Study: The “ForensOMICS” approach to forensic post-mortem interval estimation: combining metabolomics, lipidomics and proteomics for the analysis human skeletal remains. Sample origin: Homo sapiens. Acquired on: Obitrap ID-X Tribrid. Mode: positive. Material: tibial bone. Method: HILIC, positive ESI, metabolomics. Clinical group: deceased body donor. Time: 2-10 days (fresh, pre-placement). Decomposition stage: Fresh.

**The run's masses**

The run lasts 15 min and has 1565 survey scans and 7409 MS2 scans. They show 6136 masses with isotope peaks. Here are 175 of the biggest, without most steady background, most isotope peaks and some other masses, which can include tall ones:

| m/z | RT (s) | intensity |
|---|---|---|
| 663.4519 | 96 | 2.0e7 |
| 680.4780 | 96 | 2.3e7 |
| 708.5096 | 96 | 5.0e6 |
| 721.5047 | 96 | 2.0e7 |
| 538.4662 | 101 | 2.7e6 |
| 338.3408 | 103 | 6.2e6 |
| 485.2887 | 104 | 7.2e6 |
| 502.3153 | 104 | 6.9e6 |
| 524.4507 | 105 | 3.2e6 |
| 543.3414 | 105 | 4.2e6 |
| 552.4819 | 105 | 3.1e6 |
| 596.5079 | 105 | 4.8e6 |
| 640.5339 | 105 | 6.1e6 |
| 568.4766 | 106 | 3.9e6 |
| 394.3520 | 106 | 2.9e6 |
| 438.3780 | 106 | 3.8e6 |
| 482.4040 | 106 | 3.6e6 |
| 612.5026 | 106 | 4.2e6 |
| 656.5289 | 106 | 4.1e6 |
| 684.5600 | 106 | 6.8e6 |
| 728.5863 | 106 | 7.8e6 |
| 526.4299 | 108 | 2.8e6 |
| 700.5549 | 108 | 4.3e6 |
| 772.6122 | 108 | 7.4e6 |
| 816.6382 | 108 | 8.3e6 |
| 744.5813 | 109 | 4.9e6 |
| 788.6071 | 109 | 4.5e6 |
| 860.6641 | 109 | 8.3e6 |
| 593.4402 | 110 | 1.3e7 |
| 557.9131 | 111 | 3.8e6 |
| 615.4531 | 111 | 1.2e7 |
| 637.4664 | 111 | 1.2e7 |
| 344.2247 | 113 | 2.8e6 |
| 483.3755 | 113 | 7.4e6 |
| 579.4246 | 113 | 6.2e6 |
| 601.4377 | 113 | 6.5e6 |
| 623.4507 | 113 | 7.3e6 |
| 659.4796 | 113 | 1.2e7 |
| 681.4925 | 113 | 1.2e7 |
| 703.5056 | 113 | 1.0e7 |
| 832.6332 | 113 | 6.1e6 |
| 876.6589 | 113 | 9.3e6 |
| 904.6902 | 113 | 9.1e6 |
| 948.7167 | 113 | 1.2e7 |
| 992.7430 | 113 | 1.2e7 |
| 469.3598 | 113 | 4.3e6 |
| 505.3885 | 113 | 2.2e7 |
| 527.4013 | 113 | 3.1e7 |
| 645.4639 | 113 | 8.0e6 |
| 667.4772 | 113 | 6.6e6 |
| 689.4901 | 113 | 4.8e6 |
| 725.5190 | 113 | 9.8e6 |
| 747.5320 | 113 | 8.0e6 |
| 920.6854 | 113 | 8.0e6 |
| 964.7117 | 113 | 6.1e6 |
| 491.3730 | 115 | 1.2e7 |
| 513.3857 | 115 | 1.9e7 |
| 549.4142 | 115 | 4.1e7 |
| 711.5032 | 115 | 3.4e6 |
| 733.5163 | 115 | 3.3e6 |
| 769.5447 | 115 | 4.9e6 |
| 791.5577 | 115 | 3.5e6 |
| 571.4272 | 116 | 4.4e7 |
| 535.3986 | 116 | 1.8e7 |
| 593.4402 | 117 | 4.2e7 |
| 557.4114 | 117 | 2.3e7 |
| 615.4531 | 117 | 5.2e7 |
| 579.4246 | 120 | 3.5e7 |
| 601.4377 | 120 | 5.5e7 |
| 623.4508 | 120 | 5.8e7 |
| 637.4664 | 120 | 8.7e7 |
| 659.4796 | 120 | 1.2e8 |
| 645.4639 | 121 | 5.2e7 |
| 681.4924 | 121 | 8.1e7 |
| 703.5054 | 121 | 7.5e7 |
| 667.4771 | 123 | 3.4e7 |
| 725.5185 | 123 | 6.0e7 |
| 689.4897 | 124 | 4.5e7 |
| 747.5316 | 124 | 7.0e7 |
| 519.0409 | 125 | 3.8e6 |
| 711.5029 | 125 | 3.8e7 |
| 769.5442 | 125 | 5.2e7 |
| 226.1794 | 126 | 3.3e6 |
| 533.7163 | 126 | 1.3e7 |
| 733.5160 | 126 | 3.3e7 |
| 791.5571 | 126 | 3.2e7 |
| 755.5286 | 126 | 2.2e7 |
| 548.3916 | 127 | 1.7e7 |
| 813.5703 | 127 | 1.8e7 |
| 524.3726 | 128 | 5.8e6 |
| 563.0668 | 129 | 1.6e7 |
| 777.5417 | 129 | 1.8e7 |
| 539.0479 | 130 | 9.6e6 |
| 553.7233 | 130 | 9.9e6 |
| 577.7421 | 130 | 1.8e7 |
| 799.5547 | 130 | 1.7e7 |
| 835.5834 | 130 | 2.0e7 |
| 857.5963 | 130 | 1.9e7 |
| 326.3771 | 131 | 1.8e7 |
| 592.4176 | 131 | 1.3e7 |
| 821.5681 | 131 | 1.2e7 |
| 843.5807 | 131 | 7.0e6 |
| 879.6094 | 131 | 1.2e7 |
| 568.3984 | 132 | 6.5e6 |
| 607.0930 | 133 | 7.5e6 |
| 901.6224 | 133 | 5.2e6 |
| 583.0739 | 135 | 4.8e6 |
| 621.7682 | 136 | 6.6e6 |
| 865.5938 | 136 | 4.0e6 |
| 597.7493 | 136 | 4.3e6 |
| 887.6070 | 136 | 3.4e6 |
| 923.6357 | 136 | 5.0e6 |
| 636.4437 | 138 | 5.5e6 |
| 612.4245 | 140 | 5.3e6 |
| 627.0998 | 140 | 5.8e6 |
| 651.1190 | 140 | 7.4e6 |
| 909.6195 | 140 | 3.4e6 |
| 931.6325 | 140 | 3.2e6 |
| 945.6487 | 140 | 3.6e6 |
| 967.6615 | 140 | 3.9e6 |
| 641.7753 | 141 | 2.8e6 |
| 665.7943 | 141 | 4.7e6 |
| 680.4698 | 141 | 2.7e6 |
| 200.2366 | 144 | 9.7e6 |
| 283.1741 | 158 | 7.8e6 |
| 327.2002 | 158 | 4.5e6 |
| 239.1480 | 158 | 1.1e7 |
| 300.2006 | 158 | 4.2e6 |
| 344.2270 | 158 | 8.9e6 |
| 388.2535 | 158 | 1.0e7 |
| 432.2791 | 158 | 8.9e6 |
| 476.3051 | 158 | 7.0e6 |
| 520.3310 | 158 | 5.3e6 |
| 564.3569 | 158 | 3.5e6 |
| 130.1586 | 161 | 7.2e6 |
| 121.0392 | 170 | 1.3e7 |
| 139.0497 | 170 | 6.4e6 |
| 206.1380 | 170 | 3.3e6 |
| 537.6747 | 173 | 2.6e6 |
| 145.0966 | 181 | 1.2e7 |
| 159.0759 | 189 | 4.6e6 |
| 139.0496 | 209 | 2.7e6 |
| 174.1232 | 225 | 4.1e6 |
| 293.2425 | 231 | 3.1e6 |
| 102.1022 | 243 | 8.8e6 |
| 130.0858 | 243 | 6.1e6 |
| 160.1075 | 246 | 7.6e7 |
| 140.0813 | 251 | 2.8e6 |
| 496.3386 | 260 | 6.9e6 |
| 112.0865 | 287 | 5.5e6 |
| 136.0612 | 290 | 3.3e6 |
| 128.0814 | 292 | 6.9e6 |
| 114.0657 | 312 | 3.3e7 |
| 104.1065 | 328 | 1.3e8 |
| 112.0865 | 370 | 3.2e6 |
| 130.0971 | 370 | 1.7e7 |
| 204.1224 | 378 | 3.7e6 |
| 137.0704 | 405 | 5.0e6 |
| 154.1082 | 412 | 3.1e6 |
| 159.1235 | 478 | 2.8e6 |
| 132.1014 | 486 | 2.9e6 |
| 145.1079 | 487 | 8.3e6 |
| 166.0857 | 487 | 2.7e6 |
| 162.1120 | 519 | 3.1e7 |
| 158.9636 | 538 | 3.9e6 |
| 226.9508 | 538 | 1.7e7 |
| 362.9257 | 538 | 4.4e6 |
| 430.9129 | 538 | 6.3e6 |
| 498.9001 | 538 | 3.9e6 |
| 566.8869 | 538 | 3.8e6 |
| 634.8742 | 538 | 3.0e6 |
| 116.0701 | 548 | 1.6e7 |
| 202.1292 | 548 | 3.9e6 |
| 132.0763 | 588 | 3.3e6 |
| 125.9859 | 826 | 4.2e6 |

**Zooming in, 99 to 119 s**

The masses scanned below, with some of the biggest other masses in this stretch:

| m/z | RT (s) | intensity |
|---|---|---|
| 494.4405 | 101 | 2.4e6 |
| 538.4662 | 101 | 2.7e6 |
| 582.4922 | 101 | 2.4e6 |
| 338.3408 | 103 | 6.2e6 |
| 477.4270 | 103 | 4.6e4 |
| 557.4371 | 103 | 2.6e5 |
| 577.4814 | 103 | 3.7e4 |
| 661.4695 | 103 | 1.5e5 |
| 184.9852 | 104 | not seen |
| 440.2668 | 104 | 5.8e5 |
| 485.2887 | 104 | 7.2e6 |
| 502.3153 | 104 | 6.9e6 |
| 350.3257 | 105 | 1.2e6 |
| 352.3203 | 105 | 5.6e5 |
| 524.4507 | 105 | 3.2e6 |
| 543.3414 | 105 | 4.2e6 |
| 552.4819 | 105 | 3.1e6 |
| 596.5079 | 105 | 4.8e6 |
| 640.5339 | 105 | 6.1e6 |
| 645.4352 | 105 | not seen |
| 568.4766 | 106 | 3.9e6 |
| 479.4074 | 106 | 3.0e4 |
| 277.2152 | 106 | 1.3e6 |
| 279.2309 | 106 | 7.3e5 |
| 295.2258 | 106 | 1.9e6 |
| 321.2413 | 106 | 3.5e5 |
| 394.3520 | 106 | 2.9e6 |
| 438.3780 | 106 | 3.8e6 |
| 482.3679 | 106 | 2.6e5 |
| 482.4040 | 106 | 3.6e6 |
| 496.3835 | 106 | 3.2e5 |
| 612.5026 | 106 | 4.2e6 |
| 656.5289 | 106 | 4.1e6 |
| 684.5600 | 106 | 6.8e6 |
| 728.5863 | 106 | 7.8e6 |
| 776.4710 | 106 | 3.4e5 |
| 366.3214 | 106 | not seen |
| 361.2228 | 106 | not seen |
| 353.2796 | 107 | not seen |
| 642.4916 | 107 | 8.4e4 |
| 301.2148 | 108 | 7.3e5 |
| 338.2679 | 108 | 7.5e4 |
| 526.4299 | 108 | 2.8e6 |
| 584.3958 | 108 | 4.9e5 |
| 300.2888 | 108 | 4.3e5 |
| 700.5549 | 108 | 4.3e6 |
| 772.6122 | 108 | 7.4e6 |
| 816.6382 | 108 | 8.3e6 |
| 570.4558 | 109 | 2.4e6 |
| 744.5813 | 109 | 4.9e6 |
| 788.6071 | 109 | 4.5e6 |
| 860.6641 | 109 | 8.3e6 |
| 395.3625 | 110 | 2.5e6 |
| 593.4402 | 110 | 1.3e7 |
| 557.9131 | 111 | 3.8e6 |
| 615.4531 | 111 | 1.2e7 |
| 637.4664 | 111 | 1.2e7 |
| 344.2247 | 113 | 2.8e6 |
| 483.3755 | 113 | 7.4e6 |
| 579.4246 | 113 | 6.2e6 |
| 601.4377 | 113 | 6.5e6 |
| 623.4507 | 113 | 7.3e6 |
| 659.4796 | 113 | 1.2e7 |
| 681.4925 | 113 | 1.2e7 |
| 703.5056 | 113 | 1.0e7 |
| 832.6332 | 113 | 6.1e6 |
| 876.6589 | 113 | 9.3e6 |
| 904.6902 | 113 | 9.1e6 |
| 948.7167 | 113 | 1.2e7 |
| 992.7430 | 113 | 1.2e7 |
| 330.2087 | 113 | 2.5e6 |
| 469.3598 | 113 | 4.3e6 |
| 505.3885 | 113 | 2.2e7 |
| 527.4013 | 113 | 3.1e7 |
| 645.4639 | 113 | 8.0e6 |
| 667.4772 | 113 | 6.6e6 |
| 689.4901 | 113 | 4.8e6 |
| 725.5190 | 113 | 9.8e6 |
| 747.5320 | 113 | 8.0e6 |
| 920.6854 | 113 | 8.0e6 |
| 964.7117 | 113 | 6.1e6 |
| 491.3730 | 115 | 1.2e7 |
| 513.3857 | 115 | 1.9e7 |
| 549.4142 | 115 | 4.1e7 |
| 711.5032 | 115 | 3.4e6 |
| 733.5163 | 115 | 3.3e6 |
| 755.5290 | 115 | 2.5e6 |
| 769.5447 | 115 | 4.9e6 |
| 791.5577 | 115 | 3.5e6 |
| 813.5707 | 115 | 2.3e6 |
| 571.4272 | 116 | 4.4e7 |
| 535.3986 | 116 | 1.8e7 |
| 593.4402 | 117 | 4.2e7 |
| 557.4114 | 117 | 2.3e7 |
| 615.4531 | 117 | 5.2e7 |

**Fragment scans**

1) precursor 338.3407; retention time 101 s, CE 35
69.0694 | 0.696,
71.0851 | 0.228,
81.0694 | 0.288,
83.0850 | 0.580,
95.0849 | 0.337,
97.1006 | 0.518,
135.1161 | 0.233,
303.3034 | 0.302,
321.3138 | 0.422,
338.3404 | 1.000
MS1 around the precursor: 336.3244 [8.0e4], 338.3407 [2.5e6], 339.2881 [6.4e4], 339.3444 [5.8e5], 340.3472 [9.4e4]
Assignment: The ion is C22H44NO+. Estimated probability 1.00. Class: Fatty Acyls. Possibly formed in the source.
Peak formulas, by exact mass:
  69.0694 = C5H9+
  71.0851 = C5H11+
  81.0694 = C6H9+
  83.0850 = C6H11+
  95.0849 = C7H11+
  97.1006 = C7H13+
  135.1161 = C10H15+
  303.3034 = C22H39+ loss of H2O + NH3
  321.3138 = C22H41O+ loss of NH3
  338.3404 = precursor

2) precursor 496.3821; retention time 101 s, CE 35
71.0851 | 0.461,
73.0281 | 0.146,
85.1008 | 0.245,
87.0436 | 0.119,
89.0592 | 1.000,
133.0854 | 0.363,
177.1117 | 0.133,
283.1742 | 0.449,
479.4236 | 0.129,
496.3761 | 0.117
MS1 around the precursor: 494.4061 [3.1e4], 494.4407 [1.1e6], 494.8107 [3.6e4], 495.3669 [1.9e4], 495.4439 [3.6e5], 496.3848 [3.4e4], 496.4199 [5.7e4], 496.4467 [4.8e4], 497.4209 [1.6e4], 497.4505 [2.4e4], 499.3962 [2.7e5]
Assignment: Likely formula C25H50O8 ([M+NH4]+, ion C25H54NO8+). Estimated probability 0.86. The spectrum may be mixed.
Possible structures for C25H50O8 [M+NH4]+ (probability):
  CCCCCCCCCCCCC(=O)OCCOCCOCCOCCOCCOCCO (in silico): 0.16
  CCCCCCCCCCCCOCCOCCOCCOCCOCCOCCC(=O)O: 0.07
  other: 0.77
Peak formulas, by exact mass:
  71.0851 = C5H11+
  73.0281 = C3H5O2+
  85.1008 = C6H13+
  87.0436 = C4H7O2+
  89.0592 = C4H9O2+
  133.0854 = C6H13O3+
  177.1117 = C8H17O4+
  283.1742 = C12H27O7+
  496.3761 = precursor

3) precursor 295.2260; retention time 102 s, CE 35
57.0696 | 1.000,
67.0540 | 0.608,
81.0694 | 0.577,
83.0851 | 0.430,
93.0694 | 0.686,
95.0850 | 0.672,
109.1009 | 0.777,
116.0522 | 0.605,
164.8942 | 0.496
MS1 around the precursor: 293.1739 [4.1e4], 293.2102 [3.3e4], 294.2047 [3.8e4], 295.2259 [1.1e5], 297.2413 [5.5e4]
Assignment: Ion formula probably C18H31O3+. Estimated probability 0.88.
Possible structures for C18H30O3 [M+H]+ (probability):
  colneleic acid, CCCCCC=CC=COC=CCCCCCCC(=O)O: 0.27
  etheroleic acid, CCCCC=COC=CC=CCCCCCCCC(=O)O: 0.10
  other: 0.63
Peak formulas, by exact mass:
  57.0696 = C4H9+
  67.0540 = C5H7+
  81.0694 = C6H9+
  83.0851 = C6H11+
  93.0694 = C7H9+
  95.0850 = C7H11+
  109.1009 = C8H13+

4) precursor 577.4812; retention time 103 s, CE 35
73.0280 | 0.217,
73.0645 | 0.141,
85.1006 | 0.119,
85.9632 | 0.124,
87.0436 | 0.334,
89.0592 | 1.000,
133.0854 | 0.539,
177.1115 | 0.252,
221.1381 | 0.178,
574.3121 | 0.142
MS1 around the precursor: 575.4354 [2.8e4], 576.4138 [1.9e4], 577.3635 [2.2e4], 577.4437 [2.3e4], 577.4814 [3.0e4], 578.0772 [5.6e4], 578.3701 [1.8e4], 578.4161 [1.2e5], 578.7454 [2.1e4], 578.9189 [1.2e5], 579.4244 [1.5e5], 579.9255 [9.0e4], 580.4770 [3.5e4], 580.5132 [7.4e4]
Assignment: Ion formula probably C36H65O5+. This scan alone may not settle the call. Estimated probability 0.81. The spectrum may be mixed.
Peak formulas, by exact mass:
  73.0280 = C3H5O2+
  73.0645 = C4H9O+
  85.1006 = C6H13+
  87.0436 = C4H7O2+

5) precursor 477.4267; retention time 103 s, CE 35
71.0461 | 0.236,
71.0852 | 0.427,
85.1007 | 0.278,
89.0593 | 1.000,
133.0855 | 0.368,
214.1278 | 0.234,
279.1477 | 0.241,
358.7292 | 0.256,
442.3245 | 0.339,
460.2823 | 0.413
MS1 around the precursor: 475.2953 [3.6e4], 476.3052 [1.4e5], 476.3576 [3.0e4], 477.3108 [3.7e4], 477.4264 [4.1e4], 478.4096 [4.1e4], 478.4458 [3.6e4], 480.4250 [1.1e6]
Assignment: Ion formula probably C31H57O3+. This scan alone may not settle the call. Estimated probability 0.71.
Peak formulas, by exact mass:
  71.0852 = C5H11+
  85.1007 = C6H13+

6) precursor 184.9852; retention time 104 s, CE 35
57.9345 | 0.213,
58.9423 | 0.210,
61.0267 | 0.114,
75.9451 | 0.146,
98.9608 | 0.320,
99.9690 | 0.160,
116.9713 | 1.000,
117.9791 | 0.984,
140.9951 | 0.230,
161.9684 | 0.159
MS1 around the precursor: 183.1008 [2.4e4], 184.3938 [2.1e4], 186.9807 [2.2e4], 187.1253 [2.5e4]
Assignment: Likely inorganic or metal-containing ion. Estimated probability 0.80.

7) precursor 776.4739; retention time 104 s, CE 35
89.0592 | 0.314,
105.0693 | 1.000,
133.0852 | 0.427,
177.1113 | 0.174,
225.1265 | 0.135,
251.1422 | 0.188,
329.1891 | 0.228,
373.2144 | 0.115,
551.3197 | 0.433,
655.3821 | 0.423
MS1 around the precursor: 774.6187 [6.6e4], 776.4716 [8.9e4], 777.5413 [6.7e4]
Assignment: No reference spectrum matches. Formula: undetermined.

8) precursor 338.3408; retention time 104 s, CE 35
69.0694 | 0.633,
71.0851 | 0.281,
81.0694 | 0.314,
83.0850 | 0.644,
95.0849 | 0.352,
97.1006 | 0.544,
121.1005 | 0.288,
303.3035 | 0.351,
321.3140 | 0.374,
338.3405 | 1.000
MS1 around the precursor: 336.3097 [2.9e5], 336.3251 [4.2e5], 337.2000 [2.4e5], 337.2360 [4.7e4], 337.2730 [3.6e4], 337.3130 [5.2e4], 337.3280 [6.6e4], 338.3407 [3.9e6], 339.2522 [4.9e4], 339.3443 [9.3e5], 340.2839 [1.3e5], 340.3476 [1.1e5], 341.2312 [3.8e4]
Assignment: The ion is C22H44NO+. Estimated probability 1.00. Class: Fatty Acyls. Possibly formed in the source.
Peak formulas, by exact mass:
  69.0694 = C5H9+
  71.0851 = C5H11+
  81.0694 = C6H9+
  83.0850 = C6H11+
  95.0849 = C7H11+
  97.1006 = C7H13+
  121.1005 = C9H13+
  303.3035 = C22H39+ loss of H2O + NH3
  321.3140 = C22H41O+ loss of NH3
  338.3405 = precursor

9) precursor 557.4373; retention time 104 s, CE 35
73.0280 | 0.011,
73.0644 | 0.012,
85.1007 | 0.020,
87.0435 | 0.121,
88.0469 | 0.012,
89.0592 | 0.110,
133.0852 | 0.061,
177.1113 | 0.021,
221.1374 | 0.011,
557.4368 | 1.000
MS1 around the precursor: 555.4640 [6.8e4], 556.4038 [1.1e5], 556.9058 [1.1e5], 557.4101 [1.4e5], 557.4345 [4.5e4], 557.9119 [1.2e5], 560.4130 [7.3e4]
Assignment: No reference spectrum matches. Candidate ion formulas, none certain: C32H61O7+, score 0.13. The spectrum may be mixed.

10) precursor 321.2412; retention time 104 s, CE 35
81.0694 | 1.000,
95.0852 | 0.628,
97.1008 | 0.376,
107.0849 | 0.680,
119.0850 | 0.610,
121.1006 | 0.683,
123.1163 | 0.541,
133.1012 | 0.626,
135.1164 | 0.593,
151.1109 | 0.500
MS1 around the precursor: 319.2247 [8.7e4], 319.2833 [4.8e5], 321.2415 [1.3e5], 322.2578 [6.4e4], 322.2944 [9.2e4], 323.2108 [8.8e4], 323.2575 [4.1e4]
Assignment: The ion is C20H33O3+. Estimated probability 1.00. Class: Fatty Acyls.
Peak formulas, by exact mass:
  81.0694 = C6H9+
  95.0852 = C7H11+
  97.1008 = C7H13+
  107.0849 = C8H11+
  119.0850 = C9H11+
  121.1006 = C9H13+
  123.1163 = C9H15+
  133.1012 = C10H13+
  135.1164 = C10H15+
  151.1109 = C10H15O+

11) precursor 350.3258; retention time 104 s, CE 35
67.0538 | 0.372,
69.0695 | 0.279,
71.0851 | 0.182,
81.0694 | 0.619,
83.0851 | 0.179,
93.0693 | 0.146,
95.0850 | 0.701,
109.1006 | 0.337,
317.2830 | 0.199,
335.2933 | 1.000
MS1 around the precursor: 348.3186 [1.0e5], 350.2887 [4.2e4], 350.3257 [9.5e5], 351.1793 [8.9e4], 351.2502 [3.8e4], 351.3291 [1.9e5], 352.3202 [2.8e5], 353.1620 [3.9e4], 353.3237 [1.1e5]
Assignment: The ion is C19H44NO4+. Estimated probability 0.94. Class: Organooxygen compounds. Another ion of the same compound would help confirm this.
Peak formulas, by exact mass:
  67.0538 = C5H7+
  69.0695 = C5H9+
  71.0851 = C5H11+
  81.0694 = C6H9+
  83.0851 = C6H11+
  93.0693 = C7H9+
  95.0850 = C7H11+
  109.1006 = C8H13+

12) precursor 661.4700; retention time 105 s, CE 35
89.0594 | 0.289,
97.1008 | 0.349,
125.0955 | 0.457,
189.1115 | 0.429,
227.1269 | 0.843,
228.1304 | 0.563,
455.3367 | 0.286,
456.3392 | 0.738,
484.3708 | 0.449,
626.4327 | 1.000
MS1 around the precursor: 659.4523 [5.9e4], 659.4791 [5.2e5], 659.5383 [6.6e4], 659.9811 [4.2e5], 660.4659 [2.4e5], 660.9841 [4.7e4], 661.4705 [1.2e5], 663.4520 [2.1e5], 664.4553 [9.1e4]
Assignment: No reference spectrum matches. Formula: undetermined. Precursor loses H2O + NH3 to 626.4327.

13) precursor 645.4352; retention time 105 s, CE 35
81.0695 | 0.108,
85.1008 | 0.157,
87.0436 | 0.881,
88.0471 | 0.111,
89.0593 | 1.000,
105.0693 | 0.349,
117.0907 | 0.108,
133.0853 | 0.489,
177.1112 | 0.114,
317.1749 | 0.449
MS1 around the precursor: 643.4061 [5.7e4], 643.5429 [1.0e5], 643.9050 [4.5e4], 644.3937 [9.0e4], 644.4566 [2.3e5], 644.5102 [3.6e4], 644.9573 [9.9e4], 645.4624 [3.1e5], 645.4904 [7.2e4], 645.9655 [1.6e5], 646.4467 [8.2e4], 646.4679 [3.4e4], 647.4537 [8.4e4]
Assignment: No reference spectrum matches. Formula: undetermined.

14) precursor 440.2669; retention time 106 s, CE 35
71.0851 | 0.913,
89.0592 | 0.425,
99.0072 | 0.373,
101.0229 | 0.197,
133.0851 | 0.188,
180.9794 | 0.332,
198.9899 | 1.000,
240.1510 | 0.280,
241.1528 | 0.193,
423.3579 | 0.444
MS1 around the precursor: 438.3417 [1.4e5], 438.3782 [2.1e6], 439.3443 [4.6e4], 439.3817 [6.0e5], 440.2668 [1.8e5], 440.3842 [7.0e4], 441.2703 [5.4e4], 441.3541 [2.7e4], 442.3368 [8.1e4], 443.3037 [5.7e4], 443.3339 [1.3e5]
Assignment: Tentatively Docusate, CCCCC(CC)COC(=O)CC(C(=O)OCC(CC)CCCC)S(=O)(=O)O (C20H38O7S, [M+NH4]+). Estimated probability 0.55. Class: Fatty Acyls.
Possible structures for C20H38O7S [M+NH4]+ (probability):
  Docusate, CCCCC(CC)COC(=O)CC(C(=O)OCC(CC)CCCC)S(=O)(=O)O: 0.55
  1,4-dioctoxy-1,4-dioxobutane-2-sulfonic acid, CCCCCCCCOC(=O)CC(C(=O)OCCCCCCCC)S(=O)(=O)O: 0.10
  1,4-di(octan-3-yloxy)-1,4-dioxobutane-2-sulfonic acid, CCCCCC(CC)OC(=O)CC(C(=O)OC(CC)CCCCC)S(=O)(=O)O: 0.09
  1,4-di(octan-2-yloxy)-1,4-dioxobutane-2-sulfonic acid, CCCCCCC(C)OC(=O)CC(C(=O)OC(C)CCCCCC)S(=O)(=O)O: 0.05
  4-hexadecoxy-4-oxo-2-sulfobutanoic acid, CCCCCCCCCCCCCCCCOC(=O)CC(C(=O)O)S(=O)(=O)O: 0.04
  other: 0.17
Peak formulas, by exact mass:
  71.0851 = C5H11+
  89.0592 = C4H9O2+
  99.0072 = C4H3O3+
  101.0229 = C4H5O3+
  133.0851 = C6H13O3+
  180.9794 = C4H5O6S+
  198.9899 = C4H7O7S+

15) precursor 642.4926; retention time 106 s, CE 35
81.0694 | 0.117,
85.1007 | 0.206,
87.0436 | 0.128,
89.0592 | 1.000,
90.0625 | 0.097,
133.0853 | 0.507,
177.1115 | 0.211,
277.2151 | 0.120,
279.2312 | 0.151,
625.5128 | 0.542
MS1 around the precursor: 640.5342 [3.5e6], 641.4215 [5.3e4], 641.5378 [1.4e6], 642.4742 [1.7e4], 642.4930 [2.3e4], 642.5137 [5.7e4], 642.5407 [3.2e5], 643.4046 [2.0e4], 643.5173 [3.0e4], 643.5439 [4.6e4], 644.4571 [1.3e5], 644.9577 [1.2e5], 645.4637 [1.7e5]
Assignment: Ion formula probably C36H68NO8+. This scan alone may not settle the call. Estimated probability 0.88. The spectrum may be mixed.
Peak formulas, by exact mass:
  81.0694 = C6H9+
  85.1007 = C6H13+
  87.0436 = C4H7O2+
  277.2151 = C18H29O2+
  279.2312 = C18H31O2+

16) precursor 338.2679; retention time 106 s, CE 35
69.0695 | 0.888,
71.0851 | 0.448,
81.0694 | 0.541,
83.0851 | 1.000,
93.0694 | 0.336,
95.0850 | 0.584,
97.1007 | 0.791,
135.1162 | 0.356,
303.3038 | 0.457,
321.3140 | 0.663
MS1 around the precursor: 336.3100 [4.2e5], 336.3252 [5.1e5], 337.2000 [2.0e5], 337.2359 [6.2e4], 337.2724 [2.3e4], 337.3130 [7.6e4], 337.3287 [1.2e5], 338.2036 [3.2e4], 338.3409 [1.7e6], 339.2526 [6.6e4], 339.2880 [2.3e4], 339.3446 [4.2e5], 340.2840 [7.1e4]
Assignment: The ion is C20H36NO3+. Estimated probability 0.99.
Peak formulas, by exact mass:
  69.0695 = C5H9+
  71.0851 = C5H11+
  81.0694 = C6H9+
  83.0851 = C6H11+
  93.0694 = C7H9+
  95.0850 = C7H11+
  97.1007 = C7H13+
  135.1162 = C10H15+

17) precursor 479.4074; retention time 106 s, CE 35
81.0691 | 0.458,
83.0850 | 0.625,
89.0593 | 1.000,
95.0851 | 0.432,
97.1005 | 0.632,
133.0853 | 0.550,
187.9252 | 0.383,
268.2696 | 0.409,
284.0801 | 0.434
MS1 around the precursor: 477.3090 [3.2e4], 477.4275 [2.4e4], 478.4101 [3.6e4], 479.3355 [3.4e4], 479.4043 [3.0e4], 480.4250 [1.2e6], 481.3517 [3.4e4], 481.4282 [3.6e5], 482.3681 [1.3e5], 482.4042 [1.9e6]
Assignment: Ion formula probably C30H55O4+. This scan alone may not settle the call. Estimated probability 0.69. The spectrum may be mixed.
Possible structures for C30H54O4 [M+H]+ (probability):
  2-[2-(2-octadecoxyethoxy)ethoxy]ethoxybenzene, CCCCCCCCCCCCCCCCCCOCCOCCOCCOc1ccccc1: 0.11
  other: 0.89
Peak formulas, by exact mass:
  81.0691 = C6H9+
  83.0850 = C6H11+
  95.0851 = C7H11+
  97.1005 = C7H13+

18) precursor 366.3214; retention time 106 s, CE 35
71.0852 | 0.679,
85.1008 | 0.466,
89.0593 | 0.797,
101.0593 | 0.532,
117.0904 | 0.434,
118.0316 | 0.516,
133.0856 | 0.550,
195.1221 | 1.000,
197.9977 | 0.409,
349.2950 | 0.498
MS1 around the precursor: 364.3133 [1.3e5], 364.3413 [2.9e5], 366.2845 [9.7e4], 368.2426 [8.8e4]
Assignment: Ion formula probably C19H44NO5+. This scan alone may not settle the call. Estimated probability 0.82.
Peak formulas, by exact mass:
  71.0852 = C5H11+
  85.1008 = C6H13+
  101.0593 = C5H9O2+
  117.0904 = C6H13O2+
  195.1221 = C8H19O5+

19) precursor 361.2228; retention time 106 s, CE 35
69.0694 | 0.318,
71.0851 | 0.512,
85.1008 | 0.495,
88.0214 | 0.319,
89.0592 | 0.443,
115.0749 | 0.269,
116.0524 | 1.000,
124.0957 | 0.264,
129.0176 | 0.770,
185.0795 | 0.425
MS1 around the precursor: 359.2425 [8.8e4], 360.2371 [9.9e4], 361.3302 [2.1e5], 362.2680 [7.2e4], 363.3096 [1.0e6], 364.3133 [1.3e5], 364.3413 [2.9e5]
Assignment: The ion is C18H33O7+. Estimated probability 0.96. Class: Carboxylic acids and derivatives.
Peak formulas, by exact mass:
  69.0694 = C5H9+
  71.0851 = C5H11+
  85.1008 = C6H13+
  89.0592 = C4H9O2+
  115.0749 = C6H11O2+
  129.0176 = C5H5O4+
  185.0795 = C9H13O4+

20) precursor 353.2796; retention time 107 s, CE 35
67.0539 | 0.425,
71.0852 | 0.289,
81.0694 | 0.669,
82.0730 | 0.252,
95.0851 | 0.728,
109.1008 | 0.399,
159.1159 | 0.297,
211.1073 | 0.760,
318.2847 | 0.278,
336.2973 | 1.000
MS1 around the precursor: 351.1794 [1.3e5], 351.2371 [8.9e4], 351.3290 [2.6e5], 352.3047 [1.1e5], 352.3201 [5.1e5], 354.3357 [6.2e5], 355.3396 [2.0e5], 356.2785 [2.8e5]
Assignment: Ion formula probably C20H37N2O3+. This scan alone may not settle the call. Estimated probability 0.81.
Peak formulas, by exact mass:
  67.0539 = C5H7+
  71.0852 = C5H11+
  81.0694 = C6H9+
  95.0851 = C7H11+
  109.1008 = C8H13+
  159.1159 = C12H15+
  211.1073 = C10H15N2O3+

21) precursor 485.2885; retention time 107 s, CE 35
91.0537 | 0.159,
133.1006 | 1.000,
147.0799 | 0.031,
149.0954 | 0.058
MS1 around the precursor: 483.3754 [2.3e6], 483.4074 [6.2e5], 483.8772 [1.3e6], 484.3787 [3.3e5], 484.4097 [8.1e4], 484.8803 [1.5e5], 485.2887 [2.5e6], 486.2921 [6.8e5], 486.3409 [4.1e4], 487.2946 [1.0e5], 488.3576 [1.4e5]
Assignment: [M+H]+ of C29H40O6; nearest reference CCCc1ccc(C2OC(C(O)CO)C3OC(c4ccc(CCC)cc4)OC(CCC)C3O2)cc1, or a close isomer. Class: Benzene and substituted derivatives.
Peak formulas, by exact mass:
  91.0537 = C7H7+
  133.1006 = C10H13+
  147.0799 = C10H11O+
  149.0954 = C10H13O+

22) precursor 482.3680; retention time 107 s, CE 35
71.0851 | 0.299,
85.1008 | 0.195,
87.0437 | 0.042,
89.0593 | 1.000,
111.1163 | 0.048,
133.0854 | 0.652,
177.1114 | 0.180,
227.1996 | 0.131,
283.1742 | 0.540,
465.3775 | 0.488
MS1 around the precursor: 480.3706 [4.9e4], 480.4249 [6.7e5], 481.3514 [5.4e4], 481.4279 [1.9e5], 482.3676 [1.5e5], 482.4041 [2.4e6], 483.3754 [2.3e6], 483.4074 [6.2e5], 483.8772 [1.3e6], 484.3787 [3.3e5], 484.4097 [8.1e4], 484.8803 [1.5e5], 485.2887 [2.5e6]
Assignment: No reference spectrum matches. Formula: undetermined. The spectrum may be mixed.

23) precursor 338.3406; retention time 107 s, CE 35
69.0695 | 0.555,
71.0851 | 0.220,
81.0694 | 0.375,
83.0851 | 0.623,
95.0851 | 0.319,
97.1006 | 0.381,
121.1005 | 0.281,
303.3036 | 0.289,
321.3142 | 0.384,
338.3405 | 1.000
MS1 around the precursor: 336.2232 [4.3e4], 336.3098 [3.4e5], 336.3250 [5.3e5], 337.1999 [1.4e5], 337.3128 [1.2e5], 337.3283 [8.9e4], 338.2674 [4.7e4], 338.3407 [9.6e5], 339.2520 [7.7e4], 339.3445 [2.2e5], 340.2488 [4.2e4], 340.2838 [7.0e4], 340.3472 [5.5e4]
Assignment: C22H43NO, [M+H]+: FA 22:1 amide or an isomer (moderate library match). Class: fatty acid amide.
Peak formulas, by exact mass:
  69.0695 = C5H9+
  71.0851 = C5H11+
  81.0694 = C6H9+
  83.0851 = C6H11+
  95.0851 = C7H11+
  97.1006 = C7H13+
  121.1005 = C9H13+
  303.3036 = C22H39+ loss of H2O + NH3
  321.3142 = C22H41O+ loss of NH3
  338.3405 = precursor

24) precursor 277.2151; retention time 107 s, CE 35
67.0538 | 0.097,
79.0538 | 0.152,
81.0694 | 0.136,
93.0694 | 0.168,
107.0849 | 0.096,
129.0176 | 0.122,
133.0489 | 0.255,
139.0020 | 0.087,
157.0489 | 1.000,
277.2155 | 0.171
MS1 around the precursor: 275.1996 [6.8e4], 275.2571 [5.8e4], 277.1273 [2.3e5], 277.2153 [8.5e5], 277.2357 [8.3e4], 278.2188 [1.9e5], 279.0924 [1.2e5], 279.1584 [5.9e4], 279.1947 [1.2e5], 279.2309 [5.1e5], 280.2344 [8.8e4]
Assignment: The ion is C18H29O2+. Much of the strong signal is not assigned to this ion.

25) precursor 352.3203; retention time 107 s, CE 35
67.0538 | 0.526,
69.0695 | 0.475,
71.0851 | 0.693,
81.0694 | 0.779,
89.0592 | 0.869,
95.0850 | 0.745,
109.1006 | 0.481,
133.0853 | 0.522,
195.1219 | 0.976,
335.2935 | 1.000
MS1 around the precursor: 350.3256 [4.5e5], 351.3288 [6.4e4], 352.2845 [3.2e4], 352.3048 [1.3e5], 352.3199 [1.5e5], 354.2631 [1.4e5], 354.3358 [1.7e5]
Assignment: Likely formula C22H38O2 ([M+NH4]+, ion C22H42NO2+). Estimated probability 0.73. The spectrum may be mixed.
Peak formulas, by exact mass:
  67.0538 = C5H7+
  69.0695 = C5H9+
  71.0851 = C5H11+
  81.0694 = C6H9+
  95.0850 = C7H11+
  109.1006 = C8H13+
  335.2935 = C22H39O2+ loss of NH3

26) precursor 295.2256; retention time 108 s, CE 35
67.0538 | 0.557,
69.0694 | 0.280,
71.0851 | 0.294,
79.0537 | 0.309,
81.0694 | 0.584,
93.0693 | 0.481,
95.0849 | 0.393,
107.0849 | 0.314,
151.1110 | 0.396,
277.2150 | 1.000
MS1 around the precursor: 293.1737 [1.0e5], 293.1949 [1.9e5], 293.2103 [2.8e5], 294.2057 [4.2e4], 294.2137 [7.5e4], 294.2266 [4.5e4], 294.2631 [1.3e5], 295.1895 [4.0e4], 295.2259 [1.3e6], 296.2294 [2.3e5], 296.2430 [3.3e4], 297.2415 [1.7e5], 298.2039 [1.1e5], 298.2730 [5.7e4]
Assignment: The ion is C18H31O3+. Estimated probability 1.00. Class: Fatty Acyls.
Peak formulas, by exact mass:
  67.0538 = C5H7+
  69.0694 = C5H9+
  71.0851 = C5H11+
  79.0537 = C6H7+
  81.0694 = C6H9+
  93.0693 = C7H9+
  95.0849 = C7H11+
  107.0849 = C8H11+
  151.1110 = C10H15O+
  277.2150 = C18H29O2+ loss of H2O

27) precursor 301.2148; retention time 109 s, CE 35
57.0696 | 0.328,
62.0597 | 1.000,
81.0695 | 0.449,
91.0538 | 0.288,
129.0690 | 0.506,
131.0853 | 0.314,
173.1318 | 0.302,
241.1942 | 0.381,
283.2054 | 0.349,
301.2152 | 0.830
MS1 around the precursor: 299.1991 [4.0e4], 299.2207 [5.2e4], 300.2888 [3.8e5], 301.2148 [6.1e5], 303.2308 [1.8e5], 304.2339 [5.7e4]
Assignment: The ion is C20H29O2+. Estimated probability 0.96. Class: Fatty Acyls.
Peak formulas, by exact mass:
  57.0696 = C4H9+
  81.0695 = C6H9+
  91.0538 = C7H7+
  129.0690 = C10H9+
  131.0853 = C10H11+
  173.1318 = C13H17+
  241.1942 = C18H25+ loss of C2H4O2
  283.2054 = C20H27O+ loss of H2O
  301.2152 = precursor

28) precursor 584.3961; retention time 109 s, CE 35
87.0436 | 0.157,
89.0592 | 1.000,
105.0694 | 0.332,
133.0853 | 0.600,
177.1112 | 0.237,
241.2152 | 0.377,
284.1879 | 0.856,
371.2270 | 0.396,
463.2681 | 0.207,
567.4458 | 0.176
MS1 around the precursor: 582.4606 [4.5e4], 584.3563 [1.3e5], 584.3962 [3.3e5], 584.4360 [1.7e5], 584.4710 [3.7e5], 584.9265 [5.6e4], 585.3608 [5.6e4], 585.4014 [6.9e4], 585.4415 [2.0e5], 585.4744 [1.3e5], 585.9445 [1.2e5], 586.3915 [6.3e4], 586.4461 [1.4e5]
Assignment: Ion formula probably C28H58NO11+. The call may need more than this one scan. Estimated probability 0.58. The spectrum may be mixed.
Peak formulas, by exact mass:
  87.0436 = C4H7O2+
  89.0592 = C4H9O2+
  105.0694 = C8H9+
  133.0853 = C6H13O3+
  177.1112 = C8H17O4+
  241.2152 = C15H29O2+
  371.2270 = C16H35O9+

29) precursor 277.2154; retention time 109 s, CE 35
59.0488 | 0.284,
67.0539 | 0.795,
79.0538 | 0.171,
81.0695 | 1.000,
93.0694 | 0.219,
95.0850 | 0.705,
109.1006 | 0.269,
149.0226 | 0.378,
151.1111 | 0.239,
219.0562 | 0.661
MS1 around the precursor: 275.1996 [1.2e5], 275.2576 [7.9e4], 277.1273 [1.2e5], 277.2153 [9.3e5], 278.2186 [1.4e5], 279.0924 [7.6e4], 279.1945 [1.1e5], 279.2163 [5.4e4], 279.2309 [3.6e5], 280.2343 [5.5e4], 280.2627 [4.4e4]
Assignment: Appears at about the same time as scan 26, whose fragments include this mass, so it may be a piece broken off in the ion source. Going by this scan only: The ion is C18H29O2+. Estimated probability 1.00. Class: Fatty Acyls.
Peak formulas, by exact mass:
  59.0488 = C3H7O+
  67.0539 = C5H7+
  79.0538 = C6H7+
  81.0695 = C6H9+
  93.0694 = C7H9+
  95.0850 = C7H11+
  109.1006 = C8H13+
  151.1111 = C10H15O+

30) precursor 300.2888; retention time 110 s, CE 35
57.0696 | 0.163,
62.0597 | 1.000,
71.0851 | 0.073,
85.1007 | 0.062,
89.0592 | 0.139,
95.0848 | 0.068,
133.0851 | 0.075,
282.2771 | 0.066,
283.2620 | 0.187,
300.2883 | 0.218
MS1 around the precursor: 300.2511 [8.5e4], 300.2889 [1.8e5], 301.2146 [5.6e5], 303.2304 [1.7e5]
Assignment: Neutral formula C18H37NO2 ([M+H]+); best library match Palmitoylethanolamide, SMILES CCCCCCCCCCCCCCCC(=O)NCCO. Lipid shorthand: NAE 16:0. The spectrum does not place double bonds or branches. Compound class: Organic acids and derivatives > Carboximidic acids and derivatives.
Peak formulas, by exact mass:
  57.0696 = C4H9+
  62.0597 = C2H8NO+
  71.0851 = C5H11+
  85.1007 = C6H13+
  95.0848 = C7H11+
  282.2771 = C18H36NO+ loss of H2O
  283.2620 = C18H35O2+ loss of NH3
  300.2883 = precursor

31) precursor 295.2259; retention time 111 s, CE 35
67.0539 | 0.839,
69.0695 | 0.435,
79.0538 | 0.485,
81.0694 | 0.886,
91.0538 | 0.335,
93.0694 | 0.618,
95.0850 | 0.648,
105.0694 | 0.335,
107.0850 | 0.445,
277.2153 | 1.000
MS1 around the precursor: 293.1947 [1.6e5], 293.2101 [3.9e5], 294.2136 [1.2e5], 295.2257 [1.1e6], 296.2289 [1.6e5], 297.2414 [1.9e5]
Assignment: The ion is C18H31O3+. Estimated probability 1.00.
Peak formulas, by exact mass:
  67.0539 = C5H7+
  69.0695 = C5H9+
  79.0538 = C6H7+
  81.0694 = C6H9+
  91.0538 = C7H7+
  93.0694 = C7H9+
  95.0850 = C7H11+
  105.0694 = C8H9+
  107.0850 = C8H11+
  277.2153 = C18H29O2+ loss of H2O

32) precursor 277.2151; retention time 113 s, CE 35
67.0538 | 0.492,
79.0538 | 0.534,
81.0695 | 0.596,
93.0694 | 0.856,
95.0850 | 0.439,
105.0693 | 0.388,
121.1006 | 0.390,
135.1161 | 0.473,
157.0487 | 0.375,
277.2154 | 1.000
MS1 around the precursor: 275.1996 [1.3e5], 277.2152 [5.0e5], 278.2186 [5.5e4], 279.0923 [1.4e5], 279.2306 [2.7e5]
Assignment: Elutes with scan 26, which has this ion among its fragments, so it may be a piece formed before the scan. Going by this scan only: The ion is C18H29O2+. Estimated probability 1.00.
Peak formulas, by exact mass:
  67.0538 = C5H7+
  79.0538 = C6H7+
  81.0695 = C6H9+
  93.0694 = C7H9+
  95.0850 = C7H11+
  105.0693 = C8H9+
  121.1006 = C9H13+
  135.1161 = C10H15+
  277.2154 = precursor

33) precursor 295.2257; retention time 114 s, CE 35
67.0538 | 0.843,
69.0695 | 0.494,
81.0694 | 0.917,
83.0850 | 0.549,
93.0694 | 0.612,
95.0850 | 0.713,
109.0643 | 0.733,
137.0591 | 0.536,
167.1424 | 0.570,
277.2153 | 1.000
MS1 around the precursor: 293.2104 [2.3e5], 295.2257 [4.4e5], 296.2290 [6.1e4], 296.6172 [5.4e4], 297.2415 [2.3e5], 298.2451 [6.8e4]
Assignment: The ion is C18H31O3+. Estimated probability 1.00.
Peak formulas, by exact mass:
  67.0538 = C5H7+
  69.0695 = C5H9+
  81.0694 = C6H9+
  83.0850 = C6H11+
  93.0694 = C7H9+
  95.0850 = C7H11+
  109.0643 = C7H9O+
  137.0591 = C8H9O2+
  167.1424 = C11H19O+
  277.2153 = C18H29O2+ loss of H2O

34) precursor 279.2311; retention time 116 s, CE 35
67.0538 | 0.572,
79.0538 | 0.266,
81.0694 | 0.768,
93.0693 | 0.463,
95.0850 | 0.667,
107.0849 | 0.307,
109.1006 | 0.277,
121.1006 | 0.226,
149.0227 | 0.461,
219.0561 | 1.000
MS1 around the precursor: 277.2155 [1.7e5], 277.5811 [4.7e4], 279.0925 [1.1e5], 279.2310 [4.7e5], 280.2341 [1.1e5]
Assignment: The ion is C18H31O2+. Estimated probability 1.00.
Peak formulas, by exact mass:
  67.0538 = C5H7+
  79.0538 = C6H7+
  81.0694 = C6H9+
  93.0693 = C7H9+
  95.0850 = C7H11+
  107.0849 = C8H11+
  109.1006 = C8H13+
  121.1006 = C9H13+

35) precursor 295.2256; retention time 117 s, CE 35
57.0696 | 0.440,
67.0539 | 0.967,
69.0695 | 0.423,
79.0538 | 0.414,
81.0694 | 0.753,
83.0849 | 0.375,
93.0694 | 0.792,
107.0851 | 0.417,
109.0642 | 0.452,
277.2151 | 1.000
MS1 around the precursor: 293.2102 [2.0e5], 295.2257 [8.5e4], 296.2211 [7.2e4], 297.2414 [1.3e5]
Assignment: The ion is C18H31O3+. Estimated probability 1.00.
Peak formulas, by exact mass:
  57.0696 = C4H9+
  67.0539 = C5H7+
  69.0695 = C5H9+
  79.0538 = C6H7+
  81.0694 = C6H9+
  83.0849 = C6H11+
  93.0694 = C7H9+
  107.0851 = C8H11+
  109.0642 = C7H9O+
  277.2151 = C18H29O2+ loss of H2O

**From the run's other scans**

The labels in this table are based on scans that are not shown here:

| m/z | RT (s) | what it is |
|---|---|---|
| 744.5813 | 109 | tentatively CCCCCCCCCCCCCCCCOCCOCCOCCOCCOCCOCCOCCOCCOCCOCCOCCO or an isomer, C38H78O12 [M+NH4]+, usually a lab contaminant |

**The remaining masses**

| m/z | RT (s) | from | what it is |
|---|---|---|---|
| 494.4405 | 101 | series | probably a PEG-type polymer or detergent, in a series 44.026 Da apart in neutral mass |
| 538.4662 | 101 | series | probably a PEG-type polymer or detergent, in a series 44.026 Da apart in neutral mass |
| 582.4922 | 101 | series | probably a PEG-type polymer or detergent, in a series 44.026 Da apart in neutral mass |
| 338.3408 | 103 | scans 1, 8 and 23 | tentatively FA 22:1 amide or an isomer, C22H43NO [M+H]+, usually a lab contaminant |
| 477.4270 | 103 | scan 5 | tentatively C31H57O3+ |
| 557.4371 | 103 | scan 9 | unknown |
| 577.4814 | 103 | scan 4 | tentatively C36H65O5+ (the spectrum may be mixed) |
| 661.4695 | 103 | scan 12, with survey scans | probably an isotope peak of 660.4663 |
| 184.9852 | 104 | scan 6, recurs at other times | probably an inorganic or metal-containing ion (not in the survey scan, so doubtful) (perhaps background, or a peak's tail) |
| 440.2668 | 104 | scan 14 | tentatively Docusate, C20H38O7S [M+NH4]+, usually a lab contaminant |
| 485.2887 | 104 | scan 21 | tentatively CCCc1ccc(C2OC(C(O)CO)C3OC(c4ccc(CCC)cc4)OC(CCC)C3O2)cc1 or an isomer, C29H40O6 [M+H]+ |
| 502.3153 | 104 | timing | probably [M+NH4]+ of the molecule that gives 485.2887 (C29H40O6) |
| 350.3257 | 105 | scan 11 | probably C19H44NO4+, in a PEG-type series, so probably a contaminant |
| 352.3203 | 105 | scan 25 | probably C22H38O2 [M+NH4]+ (the spectrum may be mixed) |
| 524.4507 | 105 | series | probably a PEG-type polymer or detergent, in a series 44.026 Da apart in neutral mass |
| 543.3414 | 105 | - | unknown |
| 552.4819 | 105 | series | probably a PEG-type polymer or detergent, in a series 44.026 Da apart in neutral mass |
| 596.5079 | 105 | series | probably a PEG-type polymer or detergent, in a series 44.026 Da apart in neutral mass |
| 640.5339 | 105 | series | probably a PEG-type polymer or detergent, in a series 44.026 Da apart in neutral mass |
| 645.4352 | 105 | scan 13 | unknown |
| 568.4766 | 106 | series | probably a PEG-type polymer or detergent, in a series 44.026 Da apart in neutral mass |
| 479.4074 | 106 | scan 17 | tentatively C30H55O4+ (the spectrum may be mixed) |
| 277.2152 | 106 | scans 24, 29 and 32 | probably C18H29O2+ (the spectrum may be mixed) |
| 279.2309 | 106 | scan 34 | C18H31O2+ |
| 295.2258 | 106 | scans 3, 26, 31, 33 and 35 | tentatively C18H31O3+ |
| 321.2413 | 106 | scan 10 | C20H33O3+ |
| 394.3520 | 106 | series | probably a PEG-type polymer or detergent, in a series 44.026 Da apart in neutral mass |
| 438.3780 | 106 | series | probably a PEG-type polymer or detergent, in a series 44.026 Da apart in neutral mass |
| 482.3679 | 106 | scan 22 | unknown |
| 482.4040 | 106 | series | probably a PEG-type polymer or detergent, in a series 44.026 Da apart in neutral mass |
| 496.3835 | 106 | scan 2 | probably C25H50O8 [M+NH4]+ (the spectrum may be mixed), in a PEG-type series, so probably a contaminant |
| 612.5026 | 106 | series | probably a PEG-type polymer or detergent, in a series 44.026 Da apart in neutral mass |
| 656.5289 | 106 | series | probably a PEG-type polymer or detergent, in a series 44.026 Da apart in neutral mass |
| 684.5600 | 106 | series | probably a PEG-type polymer or detergent, in a series 44.026 Da apart in neutral mass |
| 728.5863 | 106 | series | probably a PEG-type polymer or detergent, in a series 44.026 Da apart in neutral mass |
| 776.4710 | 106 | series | probably a PEG-type polymer or detergent, in a series 44.026 Da apart in neutral mass |
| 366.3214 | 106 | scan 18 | tentatively C19H44NO5+ (not in the survey scan, so doubtful) |
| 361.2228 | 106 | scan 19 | C18H33O7+ (not in the survey scan, so doubtful) |
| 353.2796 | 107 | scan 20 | tentatively C20H37N2O3+ (not in the survey scan, so doubtful) |
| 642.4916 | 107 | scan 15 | tentatively C36H68NO8+ (the spectrum may be mixed) |
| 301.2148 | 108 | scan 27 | C20H29O2+ |
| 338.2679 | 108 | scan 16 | C20H36NO3+ |
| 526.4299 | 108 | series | probably a PEG-type polymer or detergent, in a series 44.026 Da apart in neutral mass |
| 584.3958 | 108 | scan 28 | tentatively C28H58NO11+ (the spectrum may be mixed) |
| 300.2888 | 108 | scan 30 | putatively Palmitoylethanolamide or an isomer, C18H37NO2 [M+H]+ |
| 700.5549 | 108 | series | probably a PEG-type polymer or detergent, in a series 44.026 Da apart in neutral mass |
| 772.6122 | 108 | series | probably a PEG-type polymer or detergent, in a series 44.026 Da apart in neutral mass |
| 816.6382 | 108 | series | probably a PEG-type polymer or detergent, in a series 44.026 Da apart in neutral mass |
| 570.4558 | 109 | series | probably a PEG-type polymer or detergent, in a series 44.026 Da apart in neutral mass |
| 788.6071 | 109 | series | probably a PEG-type polymer or detergent, in a series 44.026 Da apart in neutral mass |
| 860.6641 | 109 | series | probably a PEG-type polymer or detergent, in a series 44.026 Da apart in neutral mass |
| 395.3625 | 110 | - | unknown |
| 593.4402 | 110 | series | probably a PEG-type polymer or detergent, in a series 44.026 Da apart in neutral mass |
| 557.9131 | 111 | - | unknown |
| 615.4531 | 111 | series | probably a PEG-type polymer or detergent, in a series 44.026 Da apart in neutral mass |
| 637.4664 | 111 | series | probably a PEG-type polymer or detergent, in a series 44.026 Da apart in neutral mass |
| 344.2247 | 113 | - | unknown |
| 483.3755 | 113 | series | probably a PEG-type polymer or detergent, in a series 44.026 Da apart in neutral mass |
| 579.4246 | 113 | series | probably a PEG-type polymer or detergent, in a series 44.026 Da apart in neutral mass |
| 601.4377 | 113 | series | probably a PEG-type polymer or detergent, in a series 44.026 Da apart in neutral mass |
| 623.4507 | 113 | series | probably a PEG-type polymer or detergent, in a series 44.026 Da apart in neutral mass |
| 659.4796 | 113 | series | probably a PEG-type polymer or detergent, in a series 44.026 Da apart in neutral mass |
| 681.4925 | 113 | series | probably a PEG-type polymer or detergent, in a series 44.026 Da apart in neutral mass |
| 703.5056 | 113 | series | probably a PEG-type polymer or detergent, in a series 44.026 Da apart in neutral mass |
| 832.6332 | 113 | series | probably a PEG-type polymer or detergent, in a series 44.026 Da apart in neutral mass |
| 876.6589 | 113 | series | probably a PEG-type polymer or detergent, in a series 44.026 Da apart in neutral mass |
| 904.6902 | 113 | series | probably a PEG-type polymer or detergent, in a series 44.026 Da apart in neutral mass |
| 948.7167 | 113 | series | probably a PEG-type polymer or detergent, in a series 44.026 Da apart in neutral mass |
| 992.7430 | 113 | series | probably a PEG-type polymer or detergent, in a series 44.026 Da apart in neutral mass |
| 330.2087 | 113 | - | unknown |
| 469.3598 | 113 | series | probably a PEG-type polymer or detergent, in a series 44.026 Da apart in neutral mass |
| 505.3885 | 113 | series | probably a PEG-type polymer or detergent, in a series 44.026 Da apart in neutral mass |
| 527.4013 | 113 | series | probably a PEG-type polymer or detergent, in a series 44.026 Da apart in neutral mass |
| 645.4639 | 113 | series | probably a PEG-type polymer or detergent, in a series 44.026 Da apart in neutral mass |
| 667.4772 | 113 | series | probably a PEG-type polymer or detergent, in a series 44.026 Da apart in neutral mass |
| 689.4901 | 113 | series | probably a PEG-type polymer or detergent, in a series 44.026 Da apart in neutral mass |
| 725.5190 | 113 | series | probably a PEG-type polymer or detergent, in a series 44.026 Da apart in neutral mass |
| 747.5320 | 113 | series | probably a PEG-type polymer or detergent, in a series 44.026 Da apart in neutral mass |
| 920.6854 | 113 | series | probably a PEG-type polymer or detergent, in a series 44.026 Da apart in neutral mass |
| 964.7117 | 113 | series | probably a PEG-type polymer or detergent, in a series 44.026 Da apart in neutral mass |
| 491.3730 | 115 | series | probably a PEG-type polymer or detergent, in a series 44.026 Da apart in neutral mass |
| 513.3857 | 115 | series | probably a PEG-type polymer or detergent, in a series 44.026 Da apart in neutral mass |
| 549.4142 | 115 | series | probably a PEG-type polymer or detergent, in a series 44.026 Da apart in neutral mass |
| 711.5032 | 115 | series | probably a PEG-type polymer or detergent, in a series 44.026 Da apart in neutral mass |
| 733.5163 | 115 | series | probably a PEG-type polymer or detergent, in a series 44.026 Da apart in neutral mass |
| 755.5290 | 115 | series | probably a PEG-type polymer or detergent, in a series 44.026 Da apart in neutral mass |
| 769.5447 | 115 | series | probably a PEG-type polymer or detergent, in a series 44.026 Da apart in neutral mass |
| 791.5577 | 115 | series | probably a PEG-type polymer or detergent, in a series 44.026 Da apart in neutral mass |
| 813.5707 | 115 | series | probably a PEG-type polymer or detergent, in a series 44.026 Da apart in neutral mass |
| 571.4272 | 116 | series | probably a PEG-type polymer or detergent, in a series 44.026 Da apart in neutral mass |
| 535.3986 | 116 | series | probably a PEG-type polymer or detergent, in a series 44.026 Da apart in neutral mass |
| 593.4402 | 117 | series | probably a PEG-type polymer or detergent, in a series 44.026 Da apart in neutral mass |
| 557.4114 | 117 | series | probably a PEG-type polymer or detergent, in a series 44.026 Da apart in neutral mass |
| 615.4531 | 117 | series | probably a PEG-type polymer or detergent, in a series 44.026 Da apart in neutral mass |

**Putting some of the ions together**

- At 104 s, 2 masses probably come from one molecule, tentatively CCCc1ccc(C2OC(C(O)CO)C3OC(c4ccc(CCC)cc4)OC(CCC)C3O2)cc1 or an isomer (C29H40O6): 485.2887 [M+H]+ and 502.3153 [M+NH4]+.